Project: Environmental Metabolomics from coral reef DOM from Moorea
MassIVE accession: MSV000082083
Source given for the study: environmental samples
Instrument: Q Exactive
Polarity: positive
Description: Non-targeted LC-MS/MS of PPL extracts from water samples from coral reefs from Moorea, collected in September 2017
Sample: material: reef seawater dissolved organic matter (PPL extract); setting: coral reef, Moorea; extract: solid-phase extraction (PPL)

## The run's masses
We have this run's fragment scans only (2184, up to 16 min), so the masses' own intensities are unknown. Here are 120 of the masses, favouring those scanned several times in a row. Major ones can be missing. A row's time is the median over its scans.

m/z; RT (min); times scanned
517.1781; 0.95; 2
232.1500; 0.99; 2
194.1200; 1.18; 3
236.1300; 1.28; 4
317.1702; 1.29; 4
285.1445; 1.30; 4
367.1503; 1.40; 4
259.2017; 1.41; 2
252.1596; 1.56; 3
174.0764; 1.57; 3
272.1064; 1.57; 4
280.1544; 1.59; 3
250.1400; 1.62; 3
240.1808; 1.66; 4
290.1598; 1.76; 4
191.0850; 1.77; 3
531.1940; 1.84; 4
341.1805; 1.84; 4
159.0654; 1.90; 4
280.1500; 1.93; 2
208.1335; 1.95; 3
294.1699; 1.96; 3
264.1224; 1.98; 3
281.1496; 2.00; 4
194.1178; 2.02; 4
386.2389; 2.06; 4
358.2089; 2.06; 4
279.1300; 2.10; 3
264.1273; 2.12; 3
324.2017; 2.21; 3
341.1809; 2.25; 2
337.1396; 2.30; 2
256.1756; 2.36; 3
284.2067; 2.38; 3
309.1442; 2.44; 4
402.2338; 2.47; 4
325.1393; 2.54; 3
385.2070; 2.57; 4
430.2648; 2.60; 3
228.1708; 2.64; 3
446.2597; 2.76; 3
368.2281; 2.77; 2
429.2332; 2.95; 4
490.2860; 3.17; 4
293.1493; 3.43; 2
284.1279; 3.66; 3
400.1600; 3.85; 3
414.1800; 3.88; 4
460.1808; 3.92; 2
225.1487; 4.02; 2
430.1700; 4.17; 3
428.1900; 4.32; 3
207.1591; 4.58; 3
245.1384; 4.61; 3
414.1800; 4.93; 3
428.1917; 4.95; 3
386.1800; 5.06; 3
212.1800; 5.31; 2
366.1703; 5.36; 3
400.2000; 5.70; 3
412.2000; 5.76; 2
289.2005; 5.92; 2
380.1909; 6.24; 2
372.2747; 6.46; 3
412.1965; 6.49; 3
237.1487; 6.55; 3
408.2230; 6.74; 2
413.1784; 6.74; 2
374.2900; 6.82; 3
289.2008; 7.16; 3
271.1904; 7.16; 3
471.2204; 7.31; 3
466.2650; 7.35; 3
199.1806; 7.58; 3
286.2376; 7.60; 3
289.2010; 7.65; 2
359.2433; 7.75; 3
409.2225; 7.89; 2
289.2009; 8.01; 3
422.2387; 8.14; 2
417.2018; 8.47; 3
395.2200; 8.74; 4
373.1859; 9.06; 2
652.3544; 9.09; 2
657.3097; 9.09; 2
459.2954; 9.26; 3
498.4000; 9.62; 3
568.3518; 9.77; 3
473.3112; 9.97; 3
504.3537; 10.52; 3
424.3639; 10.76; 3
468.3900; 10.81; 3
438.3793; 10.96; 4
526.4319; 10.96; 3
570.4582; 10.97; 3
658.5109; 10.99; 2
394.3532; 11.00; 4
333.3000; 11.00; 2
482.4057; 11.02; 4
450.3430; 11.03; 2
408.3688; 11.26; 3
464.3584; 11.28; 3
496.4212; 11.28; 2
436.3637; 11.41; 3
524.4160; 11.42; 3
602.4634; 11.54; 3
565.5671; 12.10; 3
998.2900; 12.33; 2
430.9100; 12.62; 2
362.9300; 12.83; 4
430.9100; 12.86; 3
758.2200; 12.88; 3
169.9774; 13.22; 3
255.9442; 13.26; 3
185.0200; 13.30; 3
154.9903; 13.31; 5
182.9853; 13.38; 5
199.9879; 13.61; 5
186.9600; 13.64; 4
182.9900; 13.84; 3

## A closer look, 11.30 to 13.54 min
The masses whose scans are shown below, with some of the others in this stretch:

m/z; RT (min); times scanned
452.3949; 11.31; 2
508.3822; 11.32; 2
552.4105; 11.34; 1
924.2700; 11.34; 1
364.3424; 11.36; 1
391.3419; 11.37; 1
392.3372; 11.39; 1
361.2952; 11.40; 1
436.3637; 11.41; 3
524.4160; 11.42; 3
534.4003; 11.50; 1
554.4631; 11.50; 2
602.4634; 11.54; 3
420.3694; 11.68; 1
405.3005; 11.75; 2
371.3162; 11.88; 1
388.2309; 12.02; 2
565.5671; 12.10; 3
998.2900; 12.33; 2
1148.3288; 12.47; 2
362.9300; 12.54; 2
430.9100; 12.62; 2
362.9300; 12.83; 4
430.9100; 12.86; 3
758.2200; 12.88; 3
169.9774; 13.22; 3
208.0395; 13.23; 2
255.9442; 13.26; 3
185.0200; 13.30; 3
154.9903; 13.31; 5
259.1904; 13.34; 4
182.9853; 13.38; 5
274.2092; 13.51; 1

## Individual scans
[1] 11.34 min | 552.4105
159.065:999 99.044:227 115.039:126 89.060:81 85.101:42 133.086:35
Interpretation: Likely formula C28H54O9 ([M+NH4]+, ion C28H58NO9+). Class: Carboxylic acids and derivatives.
Fragment ions:
  159.065: C7H11O4+
  115.039: C5H7O3+
  99.044: C5H7O2+
  89.060: C4H9O2+
  85.101: C6H13+
Structure candidates for C28H54O9 [M+NH4]+, most likely first:
  CCCCCCCCCCCCCOCCOCCOCCOCCOCCOC(=O)CCC(=O)OC (in silico) (0.14)
  CCCCCCCCCCCCCOCCOCCOCCOCCOCCOC(=O)CCCC(=O)O (in silico) (0.03)
  something else (0.83)

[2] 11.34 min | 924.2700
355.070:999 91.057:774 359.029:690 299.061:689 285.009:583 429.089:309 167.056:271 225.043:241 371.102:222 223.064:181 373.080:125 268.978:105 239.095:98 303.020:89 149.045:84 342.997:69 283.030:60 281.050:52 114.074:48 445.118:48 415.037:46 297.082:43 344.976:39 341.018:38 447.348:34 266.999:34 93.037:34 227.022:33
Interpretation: Reads as siloxane background ion.

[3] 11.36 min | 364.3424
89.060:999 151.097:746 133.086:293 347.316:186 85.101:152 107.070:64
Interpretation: [M+NH4]+ of C20H42O4; a weak lead is 2-[2-(2-tetradecoxyethoxy)ethoxy]ethanol, CCCCCCCCCCCCCCOCCOCCOCCO or something close to it. Class: Organooxygen compounds.
Fragment ions:
  347.316: C20H43O4+ (NH3 lost)
  151.097: C6H15O4+
  107.070: C4H11O3+
  85.101: C6H13+

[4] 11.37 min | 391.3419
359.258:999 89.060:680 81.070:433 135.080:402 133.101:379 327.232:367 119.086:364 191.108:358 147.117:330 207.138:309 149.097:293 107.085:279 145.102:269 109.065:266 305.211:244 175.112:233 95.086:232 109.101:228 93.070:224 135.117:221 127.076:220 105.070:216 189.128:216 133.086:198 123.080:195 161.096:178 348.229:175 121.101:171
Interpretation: Likely formula C22H46O5 ([M+H]+, ion C22H47O5+).
Fragment ions:
  149.097: C10H13O+
  147.117: C11H15+
  145.102: C11H13+
  135.117: C10H15+
  135.080: C9H11O+
  133.101: C10H13+
  127.076: C7H11O2+
  123.080: C8H11O+
  121.101: C9H13+
  119.086: C9H11+
  109.101: C8H13+
  109.065: C7H9O+
  107.085: C8H11+
  105.070: C8H9+
  95.086: C7H11+
  93.070: C7H9+
  81.070: C6H9+
Structure candidates for C22H46O5 [M+H]+, most likely first:
  2-[2-[2-(2-tetradecoxyethoxy)ethoxy]ethoxy]ethanol, CCCCCCCCCCCCCCOCCOCCOCCOCCO (0.22)
  something else (0.78)

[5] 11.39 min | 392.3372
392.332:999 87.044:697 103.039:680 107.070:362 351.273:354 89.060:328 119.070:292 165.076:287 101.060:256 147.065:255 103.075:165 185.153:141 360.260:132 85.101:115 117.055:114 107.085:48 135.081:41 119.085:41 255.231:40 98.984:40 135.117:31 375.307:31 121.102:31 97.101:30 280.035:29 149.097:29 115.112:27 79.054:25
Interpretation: Formula candidates: C21H46NO5+ 0.74. Under C21H46NO5+: fragment formulas: 185.153 C11H21O2+, 165.076 C6H13O5+, 149.097 C10H13O+, 147.065 C6H11O4+, 135.117 C10H15+, 135.081 C9H11O+, 121.102 C9H13+, 119.085 C9H11+, 119.070 C5H11O3+, 117.055 C5H9O3+, 107.085 C8H11+, 107.070 C4H11O3+, 103.075 C5H11O2+, 103.039 C4H7O3+, 101.060 C5H9O2+, 97.101 C7H13+, 87.044 C4H7O2+, 85.101 C6H13+. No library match.

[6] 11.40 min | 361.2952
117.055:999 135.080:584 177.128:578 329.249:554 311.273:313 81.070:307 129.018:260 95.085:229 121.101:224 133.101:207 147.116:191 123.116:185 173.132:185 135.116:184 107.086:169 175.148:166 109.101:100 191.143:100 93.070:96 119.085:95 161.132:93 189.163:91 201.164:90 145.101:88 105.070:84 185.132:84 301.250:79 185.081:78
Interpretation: Tentative composition C20H41O5+. Another ion of the same compound would help confirm this.
Fragment ions:
  191.143: C13H19O+
  189.163: C14H21+
  185.132: C14H17+
  177.128: C12H17O+
  175.148: C13H19+
  173.132: C13H17+
  161.132: C12H17+
  147.116: C11H15+
  145.101: C11H13+
  135.116: C10H15+
  135.080: C9H11O+
  133.101: C10H13+
  123.116: C9H15+
  121.101: C9H13+
  119.085: C9H11+
  117.055: C5H9O3+
  109.101: C8H13+
  107.086: C8H11+
  105.070: C8H9+
  95.085: C7H11+
  93.070: C7H9+
  81.070: C6H9+

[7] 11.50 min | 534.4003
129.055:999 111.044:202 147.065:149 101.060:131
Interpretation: Tentative composition C28H56NO8+.
Fragment ions:
  147.065: C6H11O4+
  129.055: C6H9O3+
  111.044: C6H7O2+
  101.060: C5H9O2+

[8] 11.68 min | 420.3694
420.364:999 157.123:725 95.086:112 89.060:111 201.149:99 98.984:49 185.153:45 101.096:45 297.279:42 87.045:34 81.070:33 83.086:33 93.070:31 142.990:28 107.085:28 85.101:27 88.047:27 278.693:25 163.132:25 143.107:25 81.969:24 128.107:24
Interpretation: Small ions: 157.123 C9H17O2+, 101.096 C6H13O+, 95.086 C7H11+, 89.060 C4H9O2+. Formula candidates: C23H50NO5+ 0.40. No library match.

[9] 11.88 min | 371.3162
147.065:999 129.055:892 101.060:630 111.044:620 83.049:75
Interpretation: C22H42O4, [M+H]+: Di(2-ethylhexyl) adipate or an isomer (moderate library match). CCCCC(CC)COC(=O)CCCCC(=O)OCC(CC)CCCC. Belongs to Lipids and lipid-like molecules / Fatty Acyls.
Fragment ions:
  147.065: C6H11O4+
  129.055: C6H9O3+
  111.044: C6H7O2+
  101.060: C5H9O2+
  83.049: C5H7O+

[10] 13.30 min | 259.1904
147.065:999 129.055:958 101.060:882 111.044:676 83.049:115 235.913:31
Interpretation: [M+H]+ of C14H26O4; probably Mono(2-ethylhexyl) adipate, CCCCC(CC)COC(=O)CCCCC(=O)O or a near isomer. Class: Fatty Acyls.
Fragment ions:
  147.065: C6H11O4+ (C8H16 lost)
  129.055: C6H9O3+ (C8H18O lost)
  111.044: C6H7O2+
  101.060: C5H9O2+ (C9H18O2 lost)
  83.049: C5H7O+ (C9H20O3 lost)
Structure candidates for C14H26O4 [M+H]+, most likely first:
  Mono(2-ethylhexyl) adipate, CCCCC(CC)COC(=O)CCCCC(=O)O (0.26)
  Diisobutyl adipate, CC(C)COC(=O)CCCCC(=O)OCC(C)C (0.04)
  something else (0.70)

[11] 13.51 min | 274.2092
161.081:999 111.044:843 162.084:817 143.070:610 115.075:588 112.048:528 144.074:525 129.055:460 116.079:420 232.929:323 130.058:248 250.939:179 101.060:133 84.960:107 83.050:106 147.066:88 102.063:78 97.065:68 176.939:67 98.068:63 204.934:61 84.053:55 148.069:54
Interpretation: Tentative composition C15H29O4+. What was isolated is the M+1 isotope of that ion.

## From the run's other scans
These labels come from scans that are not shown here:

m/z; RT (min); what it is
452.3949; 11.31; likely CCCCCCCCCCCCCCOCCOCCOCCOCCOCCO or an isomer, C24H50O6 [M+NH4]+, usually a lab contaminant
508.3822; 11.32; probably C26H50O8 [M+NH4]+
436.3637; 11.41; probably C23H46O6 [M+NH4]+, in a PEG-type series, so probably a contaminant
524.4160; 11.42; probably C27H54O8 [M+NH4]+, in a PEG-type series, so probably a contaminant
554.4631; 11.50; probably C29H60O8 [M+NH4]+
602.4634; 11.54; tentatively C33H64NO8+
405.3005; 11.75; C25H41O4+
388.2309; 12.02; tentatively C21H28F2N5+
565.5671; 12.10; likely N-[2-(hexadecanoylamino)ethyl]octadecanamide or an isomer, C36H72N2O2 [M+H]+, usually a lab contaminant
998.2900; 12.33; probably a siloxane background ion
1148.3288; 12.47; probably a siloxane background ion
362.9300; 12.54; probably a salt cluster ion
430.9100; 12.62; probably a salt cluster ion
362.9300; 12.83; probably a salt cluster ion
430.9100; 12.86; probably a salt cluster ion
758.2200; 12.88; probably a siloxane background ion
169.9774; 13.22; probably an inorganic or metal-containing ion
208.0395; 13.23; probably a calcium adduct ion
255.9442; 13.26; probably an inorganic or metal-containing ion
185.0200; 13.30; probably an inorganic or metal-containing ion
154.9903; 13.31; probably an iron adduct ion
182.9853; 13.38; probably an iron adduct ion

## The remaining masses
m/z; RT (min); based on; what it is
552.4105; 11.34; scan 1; probably C28H54O9 [M+NH4]+
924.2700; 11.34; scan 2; probably a siloxane background ion
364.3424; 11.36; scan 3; tentatively 2-[2-(2-tetradecoxyethoxy)ethoxy]ethanol or an isomer, C20H42O4 [M+NH4]+, usually a lab contaminant
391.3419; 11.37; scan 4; probably C22H46O5 [M+H]+
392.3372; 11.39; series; likely an ethoxylated polymer, one of a series with steps of C2H4O
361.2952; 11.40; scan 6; tentatively C20H41O5+
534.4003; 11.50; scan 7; tentatively C28H56NO8+
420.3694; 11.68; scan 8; unlabelled
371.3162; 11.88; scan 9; tentatively Di(2-ethylhexyl) adipate or an isomer, C22H42O4 [M+H]+, usually a lab contaminant
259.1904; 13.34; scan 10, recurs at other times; likely Mono(2-ethylhexyl) adipate or an isomer, C14H26O4 [M+H]+, usually a lab contaminant (perhaps background, or a peak's tail)
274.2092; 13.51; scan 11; perhaps an isotope peak of C15H29O4+